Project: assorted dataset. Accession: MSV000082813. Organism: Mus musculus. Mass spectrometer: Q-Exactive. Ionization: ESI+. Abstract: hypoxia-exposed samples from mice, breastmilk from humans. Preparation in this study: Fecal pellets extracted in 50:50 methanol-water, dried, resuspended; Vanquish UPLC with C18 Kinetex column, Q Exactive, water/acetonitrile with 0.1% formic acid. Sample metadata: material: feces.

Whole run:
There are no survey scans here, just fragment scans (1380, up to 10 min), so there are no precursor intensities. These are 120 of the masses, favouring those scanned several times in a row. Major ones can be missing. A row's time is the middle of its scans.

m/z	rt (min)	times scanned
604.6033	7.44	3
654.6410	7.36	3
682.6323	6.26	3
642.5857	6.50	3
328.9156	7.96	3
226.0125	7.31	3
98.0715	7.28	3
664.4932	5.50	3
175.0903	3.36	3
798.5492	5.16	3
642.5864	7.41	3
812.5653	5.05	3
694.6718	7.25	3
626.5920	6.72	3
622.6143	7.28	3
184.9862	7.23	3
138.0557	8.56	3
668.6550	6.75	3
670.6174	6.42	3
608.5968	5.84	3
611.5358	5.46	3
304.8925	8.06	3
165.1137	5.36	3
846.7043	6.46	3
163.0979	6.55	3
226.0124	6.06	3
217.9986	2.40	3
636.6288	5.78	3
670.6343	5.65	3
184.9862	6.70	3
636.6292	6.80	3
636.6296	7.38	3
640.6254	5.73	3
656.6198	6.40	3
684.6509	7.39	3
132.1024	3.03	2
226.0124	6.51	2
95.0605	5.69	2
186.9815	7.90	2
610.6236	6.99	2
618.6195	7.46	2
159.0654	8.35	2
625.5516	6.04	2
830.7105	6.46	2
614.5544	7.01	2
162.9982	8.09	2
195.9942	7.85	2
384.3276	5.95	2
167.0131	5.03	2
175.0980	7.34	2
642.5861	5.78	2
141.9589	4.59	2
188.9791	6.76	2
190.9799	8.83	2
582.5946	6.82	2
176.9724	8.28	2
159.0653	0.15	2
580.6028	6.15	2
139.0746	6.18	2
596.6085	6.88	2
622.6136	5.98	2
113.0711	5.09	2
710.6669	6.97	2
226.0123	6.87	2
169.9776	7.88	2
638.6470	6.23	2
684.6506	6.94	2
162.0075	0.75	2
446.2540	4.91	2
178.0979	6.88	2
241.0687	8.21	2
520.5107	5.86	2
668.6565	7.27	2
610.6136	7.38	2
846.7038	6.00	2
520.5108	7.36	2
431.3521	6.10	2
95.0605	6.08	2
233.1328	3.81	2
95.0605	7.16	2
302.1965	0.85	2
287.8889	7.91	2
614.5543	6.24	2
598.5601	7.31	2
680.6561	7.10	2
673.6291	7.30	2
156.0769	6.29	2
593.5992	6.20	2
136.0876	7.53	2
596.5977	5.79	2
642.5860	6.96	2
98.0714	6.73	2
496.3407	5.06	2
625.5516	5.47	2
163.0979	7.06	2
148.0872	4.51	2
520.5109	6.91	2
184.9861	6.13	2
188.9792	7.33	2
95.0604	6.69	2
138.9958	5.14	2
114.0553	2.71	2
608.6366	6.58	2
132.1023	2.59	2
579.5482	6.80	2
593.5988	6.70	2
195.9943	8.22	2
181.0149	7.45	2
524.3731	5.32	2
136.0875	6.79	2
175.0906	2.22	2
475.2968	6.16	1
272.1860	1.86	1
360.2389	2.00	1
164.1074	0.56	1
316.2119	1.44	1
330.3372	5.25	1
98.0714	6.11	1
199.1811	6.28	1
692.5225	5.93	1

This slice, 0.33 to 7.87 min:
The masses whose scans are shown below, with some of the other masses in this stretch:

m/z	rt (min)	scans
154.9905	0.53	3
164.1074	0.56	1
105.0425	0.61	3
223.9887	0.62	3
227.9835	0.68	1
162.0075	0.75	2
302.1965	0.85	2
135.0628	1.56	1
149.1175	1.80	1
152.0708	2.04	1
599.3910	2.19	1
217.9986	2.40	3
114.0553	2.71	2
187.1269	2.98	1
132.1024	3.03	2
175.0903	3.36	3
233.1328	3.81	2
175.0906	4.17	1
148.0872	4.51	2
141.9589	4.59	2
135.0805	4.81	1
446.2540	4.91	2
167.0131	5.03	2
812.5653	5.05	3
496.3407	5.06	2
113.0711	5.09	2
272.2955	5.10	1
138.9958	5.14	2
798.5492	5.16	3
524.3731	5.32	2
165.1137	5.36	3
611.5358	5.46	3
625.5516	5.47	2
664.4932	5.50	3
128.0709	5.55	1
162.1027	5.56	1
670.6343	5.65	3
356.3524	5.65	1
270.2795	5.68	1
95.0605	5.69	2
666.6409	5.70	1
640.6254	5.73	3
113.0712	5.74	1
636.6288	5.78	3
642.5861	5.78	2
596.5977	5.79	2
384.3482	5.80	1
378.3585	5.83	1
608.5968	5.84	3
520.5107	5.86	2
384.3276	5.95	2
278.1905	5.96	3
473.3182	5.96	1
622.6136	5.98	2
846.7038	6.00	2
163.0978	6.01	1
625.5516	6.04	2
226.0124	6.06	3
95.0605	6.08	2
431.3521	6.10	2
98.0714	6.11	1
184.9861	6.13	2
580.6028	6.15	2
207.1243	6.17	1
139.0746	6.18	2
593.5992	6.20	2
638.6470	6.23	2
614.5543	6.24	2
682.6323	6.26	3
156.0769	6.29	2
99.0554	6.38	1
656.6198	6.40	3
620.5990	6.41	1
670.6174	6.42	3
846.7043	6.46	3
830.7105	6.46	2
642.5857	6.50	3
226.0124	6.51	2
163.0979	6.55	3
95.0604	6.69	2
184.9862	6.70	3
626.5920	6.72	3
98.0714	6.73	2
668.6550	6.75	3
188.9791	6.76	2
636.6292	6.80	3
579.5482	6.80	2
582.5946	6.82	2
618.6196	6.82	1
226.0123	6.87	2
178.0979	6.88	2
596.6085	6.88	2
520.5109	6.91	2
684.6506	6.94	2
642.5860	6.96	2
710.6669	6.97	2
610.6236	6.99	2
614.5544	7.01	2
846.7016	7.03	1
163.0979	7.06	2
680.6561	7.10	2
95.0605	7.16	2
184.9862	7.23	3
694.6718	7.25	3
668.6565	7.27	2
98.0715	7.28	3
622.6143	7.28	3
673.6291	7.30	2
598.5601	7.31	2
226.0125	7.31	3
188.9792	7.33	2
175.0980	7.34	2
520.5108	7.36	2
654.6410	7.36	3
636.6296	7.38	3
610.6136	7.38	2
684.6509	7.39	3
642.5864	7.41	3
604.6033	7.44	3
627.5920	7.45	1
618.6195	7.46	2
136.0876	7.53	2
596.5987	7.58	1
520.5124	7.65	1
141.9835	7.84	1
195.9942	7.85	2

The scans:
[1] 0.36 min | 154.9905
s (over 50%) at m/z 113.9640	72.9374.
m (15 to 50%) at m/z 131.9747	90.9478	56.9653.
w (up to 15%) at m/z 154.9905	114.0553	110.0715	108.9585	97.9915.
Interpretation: Likely inorganic or metal-containing ion. (p = 0.80)

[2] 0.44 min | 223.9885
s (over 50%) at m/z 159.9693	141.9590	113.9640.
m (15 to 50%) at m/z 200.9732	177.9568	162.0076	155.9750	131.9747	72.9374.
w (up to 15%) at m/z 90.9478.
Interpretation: Likely inorganic or metal-containing ion. (p = 0.80)

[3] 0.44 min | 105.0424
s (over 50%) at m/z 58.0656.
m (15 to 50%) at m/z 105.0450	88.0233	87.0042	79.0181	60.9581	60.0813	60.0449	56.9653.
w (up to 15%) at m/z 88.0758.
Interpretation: The ion is C4H6N2Na+. This ion alone may not settle the call.

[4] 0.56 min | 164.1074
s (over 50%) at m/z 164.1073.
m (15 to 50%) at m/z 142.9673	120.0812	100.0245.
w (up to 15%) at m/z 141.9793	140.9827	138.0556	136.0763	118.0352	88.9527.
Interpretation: Ion formula probably C10H14NO+. Possibly formed in the source.

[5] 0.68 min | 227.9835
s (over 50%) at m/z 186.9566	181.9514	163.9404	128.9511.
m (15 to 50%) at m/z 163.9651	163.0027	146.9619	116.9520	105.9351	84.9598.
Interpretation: Likely inorganic or metal-containing ion. (p = 0.80)

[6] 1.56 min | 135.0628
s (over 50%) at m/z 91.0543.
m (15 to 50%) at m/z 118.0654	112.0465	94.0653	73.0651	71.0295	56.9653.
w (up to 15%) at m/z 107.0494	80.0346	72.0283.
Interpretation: Unknown.

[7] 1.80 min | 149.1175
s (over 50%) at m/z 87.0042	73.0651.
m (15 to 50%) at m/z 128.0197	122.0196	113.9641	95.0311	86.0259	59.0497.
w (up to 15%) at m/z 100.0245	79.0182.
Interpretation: Likely formula C7H16O3 ([M+H]+, ion C7H17O3+). Much of the strong signal is not assigned to this ion.

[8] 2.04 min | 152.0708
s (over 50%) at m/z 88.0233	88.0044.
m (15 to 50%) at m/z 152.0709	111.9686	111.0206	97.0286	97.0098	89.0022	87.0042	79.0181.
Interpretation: Ion formula probably C8H10NO2+. The call may need more than this one scan. Much of the strong signal is not assigned to this ion.

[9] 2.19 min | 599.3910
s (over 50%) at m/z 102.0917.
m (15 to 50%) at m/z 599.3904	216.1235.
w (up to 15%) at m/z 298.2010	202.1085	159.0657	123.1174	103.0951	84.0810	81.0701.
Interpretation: Fragments with one fitting formula: 123.1174 C9H15+, 102.0917 C5H12NO+, 84.0810 C5H10N+. Formula candidates: C31H55N2O9+, score 0.37.

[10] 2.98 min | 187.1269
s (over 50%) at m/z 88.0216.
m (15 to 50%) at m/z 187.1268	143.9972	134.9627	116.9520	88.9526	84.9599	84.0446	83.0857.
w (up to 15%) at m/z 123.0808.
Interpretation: Ion formula probably C9H19N2S+. The call may need more than this one scan. Much of the strong signal is not assigned to this ion.

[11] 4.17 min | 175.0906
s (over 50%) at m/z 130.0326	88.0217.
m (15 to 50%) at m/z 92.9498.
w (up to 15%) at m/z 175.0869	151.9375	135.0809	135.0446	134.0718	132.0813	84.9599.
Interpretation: Neutral losses: C2H7N to 130.0326.

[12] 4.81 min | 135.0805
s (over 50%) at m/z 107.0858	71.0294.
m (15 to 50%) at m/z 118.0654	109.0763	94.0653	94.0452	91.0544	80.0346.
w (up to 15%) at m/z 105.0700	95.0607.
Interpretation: The ion is C9H11O+. Possibly formed in the source. Much of the strong signal is not assigned to this ion.

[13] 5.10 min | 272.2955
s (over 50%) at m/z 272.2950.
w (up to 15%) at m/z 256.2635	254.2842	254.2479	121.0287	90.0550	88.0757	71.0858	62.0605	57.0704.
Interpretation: Ion formula probably C17H38NO+. (p = 0.58).
Peak formulas, by exact mass: 57.0704 C4H9+; 62.0605 C2H8NO+; 71.0858 C5H11+; 88.0757 C4H10NO+ (C13H28 lost); 254.2842 C17H36N+ (H2O lost); 256.2635 C16H34NO+ (CH4 lost); 272.2950 precursor
Ranked candidates for C17H37NO [M+H]+: CCCCCCCCCCCCCC(C)NCCO (in silico) (11%); none of these (89%)

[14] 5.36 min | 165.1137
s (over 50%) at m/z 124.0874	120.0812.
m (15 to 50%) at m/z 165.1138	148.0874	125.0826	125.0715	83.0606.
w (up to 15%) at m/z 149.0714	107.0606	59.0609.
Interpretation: The ion is C8H13N4+. (p = 1.00).
Peak formulas, by exact mass: 59.0609 C2H7N2+ (C6H6N2 lost); 83.0606 C4H7N2+ (C4H6N2 lost); 107.0606 C6H7N2+ (C2H6N2 lost); 124.0874 C6H10N3+ (C2H3N lost); 125.0826 C5H9N4+ (C3H4 lost); 148.0874 C8H10N3+ (NH3 lost); 165.1138 precursor

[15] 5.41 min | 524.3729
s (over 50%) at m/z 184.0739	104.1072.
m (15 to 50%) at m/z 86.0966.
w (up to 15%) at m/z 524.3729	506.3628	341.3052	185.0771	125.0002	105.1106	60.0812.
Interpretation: [M+H]+ of LPC 18:0, C26H54NO7P (rule-based lipid annotation). Branching and the place of the chain on the backbone are not determined.
Peak formulas, by exact mass: 60.0812 C3H10N+; 86.0966 C5H12N+; 104.1072 C5H14NO+; 125.0002 C2H6O4P+; 184.0739 C5H15NO4P+; 341.3052 C21H41O3+ (C5H14NO4P lost); 524.3729 precursor

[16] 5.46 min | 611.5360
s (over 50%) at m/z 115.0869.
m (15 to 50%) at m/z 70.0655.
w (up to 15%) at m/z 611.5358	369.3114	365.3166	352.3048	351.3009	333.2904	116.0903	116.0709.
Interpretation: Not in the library, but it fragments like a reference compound (CCCCCCCCCCCCCCC(=O)OC(CCCCCCC)CCCCCCC(=O)NC(CCCN)C(=O)O) offset by +14.0157 = +CH2. Formula C36H70N2O5, [M+H]+. Most simply one more CH2 (methylated form or homolog), position undetermined. The formula is firmer than the structure.
Peak formulas, by exact mass: 70.0655 C4H8N+; 115.0869 C5H11N2O+; 116.0709 C5H10NO2+; 333.2904 C21H37N2O+; 351.3009 C21H39N2O2+; 365.3166 C22H41N2O2+; 369.3114 C21H41N2O3+; 611.5358 precursor

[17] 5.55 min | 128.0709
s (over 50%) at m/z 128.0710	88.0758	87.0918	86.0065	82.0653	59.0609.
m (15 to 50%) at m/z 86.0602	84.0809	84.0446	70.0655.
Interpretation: The ion is C6H10NO2+. (p = 0.98).
Peak formulas, by exact mass: 70.0655 C4H8N+ (C2H2O2 lost); 82.0653 C5H8N+ (CH2O2 lost); 84.0446 C4H6NO+ (C2H4O lost); 84.0809 C5H10N+ (CO2 lost); 86.0602 C4H8NO+ (C2H2O lost); 128.0710 precursor
Ranked candidates for C6H9NO2 [M+H]+: O=C(O)C1=NCCCC1 (21%); 7,9-dioxa-3-azatricyclo[4.2.1.02,4]nonane, C1C2OCC(O2)C2NC12 (6%); 5-hydroxy-1-azabicyclo[2.2.1]heptan-3-one, O=C1CN2CC(O)C1C2 (4%); none of these (69%)

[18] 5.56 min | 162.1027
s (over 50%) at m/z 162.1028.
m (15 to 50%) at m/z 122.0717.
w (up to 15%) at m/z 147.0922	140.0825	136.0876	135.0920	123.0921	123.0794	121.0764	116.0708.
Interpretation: The ion is C9H12N3+. (p = 0.96).
Peak formulas, by exact mass: 121.0764 C7H9N2+ (C2H3N lost); 122.0717 C6H8N3+ (C3H4 lost); 123.0794 C6H9N3+•; 123.0921 C7H11N2+ (C2HN lost); 135.0920 C8H11N2+ (HCN lost); 136.0876 C7H10N3+ (C2H2 lost); 162.1028 precursor

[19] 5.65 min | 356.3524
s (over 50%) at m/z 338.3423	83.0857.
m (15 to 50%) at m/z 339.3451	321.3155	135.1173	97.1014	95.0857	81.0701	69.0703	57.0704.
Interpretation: The ion is C22H46NO2+. (p = 1.00). Class: Fatty Acyls.
Peak formulas, by exact mass: 57.0704 C4H9+; 69.0703 C5H9+; 81.0701 C6H9+; 83.0857 C6H11+; 95.0857 C7H11+; 97.1014 C7H13+; 135.1173 C10H15+; 321.3155 C22H41O+ (H2O + NH3 lost); 338.3423 C22H44NO+ (H2O lost)

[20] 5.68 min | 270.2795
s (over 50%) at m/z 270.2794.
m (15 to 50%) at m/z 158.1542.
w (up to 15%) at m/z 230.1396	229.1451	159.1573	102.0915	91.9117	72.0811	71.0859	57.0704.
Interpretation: Likely formula C17H35NO ([M+H]+, ion C17H36NO+). (p = 0.97).
Peak formulas, by exact mass: 57.0704 C4H9+; 71.0859 C5H11+ (C12H25NO lost); 102.0915 C5H12NO+ (C12H24 lost); 158.1542 C9H20NO+ (C8H16 lost); 270.2794 precursor
Ranked candidates for C17H35NO [M+H]+: N,N-bis(2-ethylhexyl)formamide, CCCCC(CC)CN(C=O)CC(CC)CCCC (28%); N,N-dioctylformamide, CCCCCCCCN(C=O)CCCCCCCC (6%); N-octylnonanamide, CCCCCCCCNC(=O)CCCCCCCC (4%); none of these (62%)

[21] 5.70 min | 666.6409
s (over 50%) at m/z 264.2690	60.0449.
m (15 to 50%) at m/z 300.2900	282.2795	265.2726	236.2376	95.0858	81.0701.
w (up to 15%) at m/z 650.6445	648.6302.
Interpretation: Likely formula C42H83NO4 ([M+H]+, ion C42H84NO4+). (p = 0.99).
Peak formulas, by exact mass: 60.0449 C2H6NO+; 81.0701 C6H9+; 95.0858 C7H11+; 236.2376 C16H30N+; 264.2690 C18H34N+; 282.2795 C18H36NO+; 300.2900 C18H38NO2+; 648.6302 C42H82NO3+ (H2O lost)

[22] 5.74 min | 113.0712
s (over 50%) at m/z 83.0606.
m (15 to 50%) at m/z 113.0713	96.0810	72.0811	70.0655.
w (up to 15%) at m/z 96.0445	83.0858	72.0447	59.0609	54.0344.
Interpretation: The ion is C5H9N2O+. (p = 1.00).
Peak formulas, by exact mass: 54.0344 C3H4N+ (C2H5NO lost); 59.0609 C2H7N2+ (C3H2O lost); 70.0655 C4H8N+ (HNCO lost); 72.0447 C3H6NO+ (C2H3N lost); 83.0606 C4H7N2+ (CH2O lost); 96.0445 C5H6NO+ (NH3 lost); 113.0713 precursor

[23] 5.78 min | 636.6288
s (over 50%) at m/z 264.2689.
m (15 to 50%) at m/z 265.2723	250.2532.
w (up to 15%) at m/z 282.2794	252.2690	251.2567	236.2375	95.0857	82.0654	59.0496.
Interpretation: Lipid: Cer 18:1;O2/23:0 (C41H81NO3, [M+H]+). Double-bond positions are not determined.
Peak formulas, by exact mass: 59.0496 C3H7O+; 82.0654 C5H8N+; 95.0857 C7H11+; 236.2375 C16H30N+; 250.2532 C17H32N+; 252.2690 C17H34N+; 264.2689 C18H34N+; 282.2794 C18H36NO+

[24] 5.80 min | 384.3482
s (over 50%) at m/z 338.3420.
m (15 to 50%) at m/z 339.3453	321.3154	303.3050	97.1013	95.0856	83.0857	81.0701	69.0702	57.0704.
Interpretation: Likely formula C23H45NO3 ([M+H]+, ion C23H46NO3+). (p = 0.95).
Peak formulas, by exact mass: 57.0704 C4H9+; 69.0702 C5H9+; 81.0701 C6H9+; 83.0857 C6H11+; 95.0856 C7H11+; 97.1013 C7H13+; 303.3050 C22H39+; 321.3154 C22H41O+ (CH5NO2 lost); 338.3420 C22H44NO+ (CH2O2 lost)
Ranked candidates for C23H45NO3 [M+H]+: 23-amino-23-oxotricosanoic acid, NC(=O)CCCCCCCCCCCCCCCCCCCCCC(=O)O (14%); none of these (86%)

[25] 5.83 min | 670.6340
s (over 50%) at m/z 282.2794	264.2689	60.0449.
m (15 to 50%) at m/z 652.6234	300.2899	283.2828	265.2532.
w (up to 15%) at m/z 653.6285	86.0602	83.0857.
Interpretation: The ion is C41H84NO5+. (p = 0.99).
Peak formulas, by exact mass: 60.0449 C2H6NO+; 83.0857 C6H11+; 86.0602 C4H8NO+; 264.2689 C18H34N+; 265.2532 C18H33O+; 282.2794 C18H36NO+; 300.2899 C18H38NO2+; 652.6234 C41H82NO4+ (H2O lost)

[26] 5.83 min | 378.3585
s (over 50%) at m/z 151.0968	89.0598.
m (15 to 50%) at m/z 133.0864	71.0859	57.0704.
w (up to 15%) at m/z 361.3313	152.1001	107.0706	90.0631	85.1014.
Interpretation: Likely formula C21H44O4 ([M+NH4]+, ion C21H48NO4+). (p = 0.99). Class: Organooxygen compounds.
Peak formulas, by exact mass: 57.0704 C4H9+; 71.0859 C5H11+; 85.1014 C6H13+; 107.0706 C4H11O3+; 151.0968 C6H15O4+; 361.3313 C21H45O4+ (NH3 lost)

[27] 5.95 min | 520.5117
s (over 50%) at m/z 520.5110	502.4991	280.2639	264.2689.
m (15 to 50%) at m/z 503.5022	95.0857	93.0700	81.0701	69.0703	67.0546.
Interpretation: Fragments are those of a ceramide. Mass fits Cer 18:1;O2/16:0, C34H67NO3, as [M+H-H2O]+. Double-bond positions are not determined.
Peak formulas, by exact mass: 67.0546 C5H7+; 69.0703 C5H9+; 81.0701 C6H9+; 93.0700 C7H9+; 95.0857 C7H11+; 264.2689 C18H34N+; 280.2639 C18H34NO+; 502.4991 C34H64NO+ (H2O lost); 520.5110 precursor

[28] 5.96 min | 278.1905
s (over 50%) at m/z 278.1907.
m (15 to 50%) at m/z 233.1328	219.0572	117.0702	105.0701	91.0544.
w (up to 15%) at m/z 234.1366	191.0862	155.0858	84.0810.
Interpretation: The ion is C20H24N+. (p = 1.00). Class: Dibenzocycloheptenes.
Peak formulas, by exact mass: 84.0810 C5H10N+ (C15H14 lost); 91.0544 C7H7+ (C13H17N lost); 105.0701 C8H9+ (C12H15N lost); 117.0702 C9H9+ (C11H15N lost); 155.0858 C12H11+ (C8H13N lost); 191.0862 C15H11+ (C5H13N lost); 233.1328 C18H17+ (C2H7N lost); 278.1907 precursor

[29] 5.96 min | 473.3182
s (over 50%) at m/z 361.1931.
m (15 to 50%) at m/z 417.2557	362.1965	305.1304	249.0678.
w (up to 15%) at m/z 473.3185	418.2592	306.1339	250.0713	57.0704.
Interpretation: Likely formula C29H45O3P ([M+H]+, ion C29H46O3P+). (p = 0.94).
Peak formulas, by exact mass: 57.0704 C4H9+; 249.0678 C13H14O3P+; 305.1304 C17H22O3P+ (C12H24 lost); 361.1931 C21H30O3P+ (C8H16 lost); 417.2557 C25H38O3P+ (C4H8 lost); 473.3185 precursor
Ranked candidates for C29H45O3P [M+H]+: CC(C)(C)c1ccc(OP(C)(=O)Oc2ccc(C(C)(C)C)cc2C(C)(C)C)c(C(C)(C)C)c1 (25%); bis(2,4-ditert-butylphenyl) methyl phosphite, COP(Oc1ccc(C(C)(C)C)cc1C(C)(C)C)Oc1ccc(C(C)(C)C)cc1C(C)(C)C (14%); Cc1cc(C(C)(C)C)c(OP(O)Oc2ccc(C(C)(C)C)cc2C(C)(C)C)c(C(C)(C)C)c1 (11%); none of these (50%)

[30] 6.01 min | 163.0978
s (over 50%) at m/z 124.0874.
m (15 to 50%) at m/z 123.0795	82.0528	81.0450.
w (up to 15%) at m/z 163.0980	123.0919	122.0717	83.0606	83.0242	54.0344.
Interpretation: The ion is C8H11N4+. (p = 0.94).
Peak formulas, by exact mass: 54.0344 C3H4N+ (C5H7N3 lost); 81.0450 C4H5N2+ (C4H6N2 lost); 83.0606 C4H7N2+ (C4H4N2 lost); 122.0717 C6H8N3+ (C2H3N lost); 123.0795 C6H9N3+•; 124.0874 C6H10N3+ (C2HN lost); 163.0980 precursor

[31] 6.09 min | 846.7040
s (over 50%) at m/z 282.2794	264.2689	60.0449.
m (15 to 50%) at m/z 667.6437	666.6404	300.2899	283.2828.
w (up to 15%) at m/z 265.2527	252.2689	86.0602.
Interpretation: Likely formula C48H95NO10 ([M+H]+, ion C48H96NO10+). (p = 0.96).
Peak formulas, by exact mass: 60.0449 C2H6NO+; 86.0602 C4H8NO+; 252.2689 C17H34N+; 264.2689 C18H34N+; 265.2527 C18H33O+; 282.2794 C18H36NO+; 300.2899 C18H38NO2+; 666.6404 C42H84NO4+ (C6H12O6 lost)

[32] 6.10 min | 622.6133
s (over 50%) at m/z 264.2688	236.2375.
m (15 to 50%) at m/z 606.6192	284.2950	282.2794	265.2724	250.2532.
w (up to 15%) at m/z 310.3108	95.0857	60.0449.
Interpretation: Cer 40:1;O2, C40H79NO3, [M+H]+; ceramide by its class-specific fragments.
Peak formulas, by exact mass: 60.0449 C2H6NO+; 95.0857 C7H11+; 236.2375 C16H30N+; 250.2532 C17H32N+; 264.2688 C18H34N+; 282.2794 C18H36NO+; 284.2950 C18H38NO+; 310.3108 C20H40NO+

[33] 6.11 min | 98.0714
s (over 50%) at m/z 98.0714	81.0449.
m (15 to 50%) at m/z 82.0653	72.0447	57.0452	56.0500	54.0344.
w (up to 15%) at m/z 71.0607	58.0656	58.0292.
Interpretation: The ion is C4H8N3+. (p = 1.00).
Peak formulas, by exact mass: 54.0344 C3H4N+ (CH4N2 lost); 56.0500 C3H6N+ (CH2N2 lost); 57.0452 C2H5N2+ (C2H3N lost); 58.0656 C3H8N+ (CN2 lost); 71.0607 C3H7N2+ (HCN lost); 81.0449 C4H5N2+ (NH3 lost); 98.0714 precursor

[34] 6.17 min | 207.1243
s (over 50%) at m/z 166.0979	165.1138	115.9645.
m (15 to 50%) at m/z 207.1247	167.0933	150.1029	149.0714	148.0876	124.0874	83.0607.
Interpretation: The ion is C10H15N4O+. This ion alone may not settle the call. (p = 0.93).
Peak formulas, by exact mass: 83.0607 C4H7N2+ (C6H8N2O lost); 124.0874 C6H10N3+ (C4H5NO lost); 148.0876 C8H10N3+ (C2H5NO lost); 149.0714 C8H9N2O+ (C2H6N2 lost); 150.1029 C8H12N3+ (C2H3NO lost); 165.1138 C8H13N4+ (C2H2O lost); 166.0979 C8H12N3O+ (C2H3N lost); 167.0933 C7H11N4O+ (C3H4 lost); 207.1247 precursor

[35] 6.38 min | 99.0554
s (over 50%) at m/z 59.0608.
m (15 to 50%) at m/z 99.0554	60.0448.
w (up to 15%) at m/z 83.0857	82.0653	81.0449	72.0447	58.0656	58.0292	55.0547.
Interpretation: The ion is C4H7N2O+. (p = 0.98).
Peak formulas, by exact mass: 58.0292 C2H4NO+ (C2H3N lost); 60.0448 C2H6NO+ (C2HN lost); 72.0447 C3H6NO+ (HCN lost); 81.0449 C4H5N2+ (H2O lost); 99.0554 precursor

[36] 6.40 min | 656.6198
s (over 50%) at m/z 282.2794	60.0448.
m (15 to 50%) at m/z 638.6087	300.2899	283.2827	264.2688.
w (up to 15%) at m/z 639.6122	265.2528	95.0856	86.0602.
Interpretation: The ion is C40H82NO5+. (p = 1.00). Class: Sphingolipids.
Peak formulas, by exact mass: 60.0448 C2H6NO+; 86.0602 C4H8NO+; 95.0856 C7H11+; 264.2688 C18H34N+; 265.2528 C18H33O+; 282.2794 C18H36NO+; 300.2899 C18H38NO2+; 638.6087 C40H80NO4+ (H2O lost)

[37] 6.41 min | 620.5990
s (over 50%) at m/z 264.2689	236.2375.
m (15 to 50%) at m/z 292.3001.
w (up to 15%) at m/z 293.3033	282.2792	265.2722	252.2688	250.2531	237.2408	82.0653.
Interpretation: Level 3: Cer 40:2;O2 | C40H77NO3 | [M+H]+. Sum composition; the individual chains are not resolved.
Peak formulas, by exact mass: 82.0653 C5H8N+; 236.2375 C16H30N+; 250.2531 C17H32N+; 252.2688 C17H34N+; 264.2689 C18H34N+; 282.2792 C18H36NO+; 292.3001 C20H38N+

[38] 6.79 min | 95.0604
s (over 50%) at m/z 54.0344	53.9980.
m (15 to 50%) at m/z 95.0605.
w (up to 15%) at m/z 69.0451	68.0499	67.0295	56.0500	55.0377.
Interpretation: The ion is C5H7N2+. (p = 1.00).
Peak formulas, by exact mass: 54.0344 C3H4N+ (C2H3N lost); 56.0500 C3H6N+ (C2HN lost); 67.0295 C3H3N2+ (C2H4 lost); 95.0605 precursor

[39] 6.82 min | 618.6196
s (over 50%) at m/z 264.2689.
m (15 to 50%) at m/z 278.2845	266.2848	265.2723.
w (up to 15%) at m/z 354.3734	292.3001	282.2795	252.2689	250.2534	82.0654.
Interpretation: Lipid: Cer 18:1;O2/23:0 (C41H81NO3, [M+H-H2O]+).
Peak formulas, by exact mass: 82.0654 C5H8N+; 250.2534 C17H32N+; 252.2689 C17H34N+; 264.2689 C18H34N+; 266.2848 C18H36N+; 278.2845 C19H36N+; 282.2795 C18H36NO+; 292.3001 C20H38N+; 354.3734 C23H48NO+

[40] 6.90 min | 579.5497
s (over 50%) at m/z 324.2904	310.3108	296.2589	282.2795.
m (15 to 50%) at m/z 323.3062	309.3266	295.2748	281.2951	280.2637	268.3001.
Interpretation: Likely formula C36H70N2O3 ([M+H]+, ion C36H71N2O3+). (p = 0.80).
Peak formulas, by exact mass: 268.3001 C18H38N+; 280.2637 C18H34NO+; 281.2951 C18H37N2+; 282.2795 C18H36NO+; 295.2748 C18H35N2O+; 296.2589 C18H34NO2+; 309.3266 C20H41N2+; 310.3108 C20H40NO+; 323.3062 C20H39N2O+; 324.2904 C20H38NO2+
Ranked candidates for C36H70N2O3 [M+H]+: CCCCCCCCCCCCCCCC(=O)NCCN(C(C)=O)C(=O)CCCCCCCCCCCCCCC (in silico) (15%); none of these (85%)

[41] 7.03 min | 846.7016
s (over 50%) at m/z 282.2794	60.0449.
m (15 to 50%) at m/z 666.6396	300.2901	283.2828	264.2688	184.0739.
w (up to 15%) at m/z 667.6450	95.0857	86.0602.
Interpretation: Neutral losses: C6H12O6 to 666.6396. Fragments with one fitting formula: 95.0857 C7H11+, 86.0602 C4H8NO+, 60.0449 C2H6NO+.

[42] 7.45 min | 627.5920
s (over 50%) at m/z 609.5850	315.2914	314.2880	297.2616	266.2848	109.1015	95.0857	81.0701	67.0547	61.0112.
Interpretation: Fragments with one fitting formula: 109.1015 C8H13+, 95.0857 C7H11+, 81.0701 C6H9+, 67.0547 C5H7+.

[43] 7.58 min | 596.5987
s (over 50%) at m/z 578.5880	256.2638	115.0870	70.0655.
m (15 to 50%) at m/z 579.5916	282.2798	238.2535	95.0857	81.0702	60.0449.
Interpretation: The ion is C38H78NO3+. (p = 1.00).
Peak formulas, by exact mass: 60.0449 C2H6NO+; 70.0655 C4H8N+; 81.0702 C6H9+; 95.0857 C7H11+; 238.2535 C16H32N+; 256.2638 C16H34NO+; 282.2798 C18H36NO+; 578.5880 C38H76NO2+ (H2O lost)

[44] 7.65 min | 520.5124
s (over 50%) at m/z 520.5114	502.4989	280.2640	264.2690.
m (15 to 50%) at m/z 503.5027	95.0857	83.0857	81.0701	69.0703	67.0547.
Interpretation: Likely formula C34H67NO3 ([M+H-H2O]+, ion C34H66NO2+). (p = 0.89). Class: Sphingolipids.
Peak formulas, by exact mass: 67.0547 C5H7+; 69.0703 C5H9+; 81.0701 C6H9+; 83.0857 C6H11+; 95.0857 C7H11+; 264.2690 C18H34N+; 280.2640 C18H34NO+; 502.4989 C34H64NO+ (H2O lost); 520.5114 precursor

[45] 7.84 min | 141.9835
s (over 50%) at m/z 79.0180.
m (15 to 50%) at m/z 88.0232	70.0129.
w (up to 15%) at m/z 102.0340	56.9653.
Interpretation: Fragments with one fitting formula: 79.0180 C5H3O+.

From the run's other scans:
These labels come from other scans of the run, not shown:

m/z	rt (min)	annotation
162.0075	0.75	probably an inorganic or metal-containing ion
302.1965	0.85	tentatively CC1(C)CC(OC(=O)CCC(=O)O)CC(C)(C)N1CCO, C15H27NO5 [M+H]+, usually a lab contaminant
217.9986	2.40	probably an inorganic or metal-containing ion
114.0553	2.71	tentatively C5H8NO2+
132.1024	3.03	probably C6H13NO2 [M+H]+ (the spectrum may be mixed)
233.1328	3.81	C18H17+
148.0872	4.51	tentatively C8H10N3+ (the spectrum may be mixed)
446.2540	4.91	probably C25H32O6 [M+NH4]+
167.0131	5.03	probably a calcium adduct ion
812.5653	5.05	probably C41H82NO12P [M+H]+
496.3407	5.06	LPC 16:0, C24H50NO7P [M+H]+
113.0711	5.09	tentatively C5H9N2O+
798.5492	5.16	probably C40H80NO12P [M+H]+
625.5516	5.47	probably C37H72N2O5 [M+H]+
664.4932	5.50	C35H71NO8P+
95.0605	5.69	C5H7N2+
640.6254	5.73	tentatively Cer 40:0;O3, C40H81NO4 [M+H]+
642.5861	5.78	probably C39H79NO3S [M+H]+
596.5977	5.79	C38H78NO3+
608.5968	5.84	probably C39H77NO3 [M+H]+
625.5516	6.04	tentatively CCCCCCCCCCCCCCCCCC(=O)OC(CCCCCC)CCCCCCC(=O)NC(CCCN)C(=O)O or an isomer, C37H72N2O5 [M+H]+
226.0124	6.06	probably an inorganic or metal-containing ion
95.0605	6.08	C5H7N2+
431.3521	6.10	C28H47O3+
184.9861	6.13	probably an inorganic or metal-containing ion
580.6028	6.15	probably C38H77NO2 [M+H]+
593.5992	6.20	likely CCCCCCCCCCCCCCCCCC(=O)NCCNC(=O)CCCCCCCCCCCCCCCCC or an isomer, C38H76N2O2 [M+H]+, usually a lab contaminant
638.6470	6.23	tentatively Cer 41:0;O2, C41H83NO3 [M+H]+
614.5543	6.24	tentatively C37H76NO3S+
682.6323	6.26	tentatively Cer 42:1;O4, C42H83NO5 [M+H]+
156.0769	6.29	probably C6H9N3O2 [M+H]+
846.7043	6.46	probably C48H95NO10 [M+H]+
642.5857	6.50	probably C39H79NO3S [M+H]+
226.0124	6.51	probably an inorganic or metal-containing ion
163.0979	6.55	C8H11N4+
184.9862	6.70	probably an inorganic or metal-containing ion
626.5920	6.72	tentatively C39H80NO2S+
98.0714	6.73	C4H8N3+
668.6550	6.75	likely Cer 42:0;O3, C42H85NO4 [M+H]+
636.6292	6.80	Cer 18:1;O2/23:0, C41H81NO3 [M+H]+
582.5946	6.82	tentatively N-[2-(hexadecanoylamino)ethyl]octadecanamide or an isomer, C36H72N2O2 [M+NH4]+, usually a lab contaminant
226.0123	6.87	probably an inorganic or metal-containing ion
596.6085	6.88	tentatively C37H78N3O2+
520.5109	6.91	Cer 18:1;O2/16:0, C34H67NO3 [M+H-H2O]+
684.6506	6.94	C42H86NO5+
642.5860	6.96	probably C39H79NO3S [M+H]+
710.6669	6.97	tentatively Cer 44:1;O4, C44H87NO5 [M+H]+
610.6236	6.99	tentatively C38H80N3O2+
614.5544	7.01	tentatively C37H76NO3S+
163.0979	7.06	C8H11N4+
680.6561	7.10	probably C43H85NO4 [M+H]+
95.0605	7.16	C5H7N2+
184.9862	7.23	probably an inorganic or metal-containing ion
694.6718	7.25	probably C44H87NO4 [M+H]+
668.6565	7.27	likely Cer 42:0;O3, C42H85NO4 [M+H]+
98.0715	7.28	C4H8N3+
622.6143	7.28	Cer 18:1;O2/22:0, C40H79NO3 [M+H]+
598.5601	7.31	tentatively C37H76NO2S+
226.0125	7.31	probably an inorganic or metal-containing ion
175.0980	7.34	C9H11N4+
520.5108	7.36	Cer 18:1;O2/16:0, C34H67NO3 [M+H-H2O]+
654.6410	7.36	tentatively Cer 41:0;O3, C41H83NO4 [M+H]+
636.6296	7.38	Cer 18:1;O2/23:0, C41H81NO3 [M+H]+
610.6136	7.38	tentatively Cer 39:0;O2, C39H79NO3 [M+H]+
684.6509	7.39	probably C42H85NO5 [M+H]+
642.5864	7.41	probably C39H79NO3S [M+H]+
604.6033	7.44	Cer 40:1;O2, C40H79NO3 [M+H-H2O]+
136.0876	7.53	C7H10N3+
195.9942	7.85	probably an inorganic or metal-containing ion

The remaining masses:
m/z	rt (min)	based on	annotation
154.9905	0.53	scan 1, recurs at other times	probably an inorganic or metal-containing ion (perhaps background, or a peak's tail)
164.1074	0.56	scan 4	tentatively C10H14NO+
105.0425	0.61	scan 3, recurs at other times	probably C4H6N2Na+ (perhaps background, or a peak's tail)
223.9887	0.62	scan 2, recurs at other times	probably an inorganic or metal-containing ion (perhaps background, or a peak's tail)
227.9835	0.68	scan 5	probably an inorganic or metal-containing ion
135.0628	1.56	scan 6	unknown
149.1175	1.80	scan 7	probably C7H16O3 [M+H]+ (the spectrum may be mixed)
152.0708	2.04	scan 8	tentatively C8H10NO2+ (the spectrum may be mixed)
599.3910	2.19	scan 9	unknown
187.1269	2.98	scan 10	tentatively C9H19N2S+ (the spectrum may be mixed)
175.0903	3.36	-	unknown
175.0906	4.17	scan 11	unknown
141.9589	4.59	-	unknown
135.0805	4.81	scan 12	probably C9H11O+ (the spectrum may be mixed)
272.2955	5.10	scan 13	tentatively C17H38NO+
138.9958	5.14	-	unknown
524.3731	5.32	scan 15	LPC 18:0, C26H54NO7P [M+H]+
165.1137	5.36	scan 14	C8H13N4+
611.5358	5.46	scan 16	probably C36H70N2O5 [M+H]+
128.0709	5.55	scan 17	C6H10NO2+
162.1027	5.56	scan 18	C9H12N3+
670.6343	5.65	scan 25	C41H84NO5+
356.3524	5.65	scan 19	C22H46NO2+
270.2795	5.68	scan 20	probably C17H35NO [M+H]+
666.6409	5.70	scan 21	probably C42H83NO4 [M+H]+
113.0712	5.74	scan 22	C5H9N2O+
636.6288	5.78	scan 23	Cer 18:1;O2/23:0, C41H81NO3 [M+H]+
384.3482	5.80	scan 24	probably C23H45NO3 [M+H]+
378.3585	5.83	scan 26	probably C21H44O4 [M+NH4]+
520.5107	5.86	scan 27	Cer 18:1;O2/16:0, C34H67NO3 [M+H-H2O]+
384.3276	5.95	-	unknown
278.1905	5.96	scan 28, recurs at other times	C20H24N+ (perhaps background, or a peak's tail)
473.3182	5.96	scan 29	probably C29H45O3P [M+H]+
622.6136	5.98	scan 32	Cer 40:1;O2, C40H79NO3 [M+H]+
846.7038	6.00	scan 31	probably C48H95NO10 [M+H]+
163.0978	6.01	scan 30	C8H11N4+
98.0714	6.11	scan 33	C4H8N3+
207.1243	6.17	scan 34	probably C10H15N4O+
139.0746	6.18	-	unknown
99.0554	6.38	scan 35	C4H7N2O+
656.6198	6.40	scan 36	C40H82NO5+
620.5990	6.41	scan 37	Cer 40:2;O2, C40H77NO3 [M+H]+
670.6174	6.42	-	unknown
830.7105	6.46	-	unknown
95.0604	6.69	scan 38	C5H7N2+
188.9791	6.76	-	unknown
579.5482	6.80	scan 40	probably C36H70N2O3 [M+H]+
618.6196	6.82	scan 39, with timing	probably [M+H-H2O]+ of the molecule that gives 636.6292 (Cer 18:1;O2/23:0)
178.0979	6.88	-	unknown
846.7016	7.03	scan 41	unknown
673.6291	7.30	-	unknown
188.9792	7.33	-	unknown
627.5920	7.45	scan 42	unknown
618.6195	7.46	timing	probably [M+H-H2O]+ of the molecule that gives 636.6296 (Cer 18:1;O2/23:0)
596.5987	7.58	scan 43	C38H78NO3+
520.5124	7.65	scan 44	probably C34H67NO3 [M+H-H2O]+
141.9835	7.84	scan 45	unknown

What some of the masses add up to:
- At 6.80 min, 2 masses probably come from one molecule, Cer 18:1;O2/23:0 (C41H81NO3): 636.6292 [M+H]+ and 618.6196 [M+H-H2O]+.
- At 7.38 min, 2 masses probably come from one molecule, Cer 18:1;O2/23:0 (C41H81NO3): 636.6296 [M+H]+ and 618.6195 [M+H-H2O]+.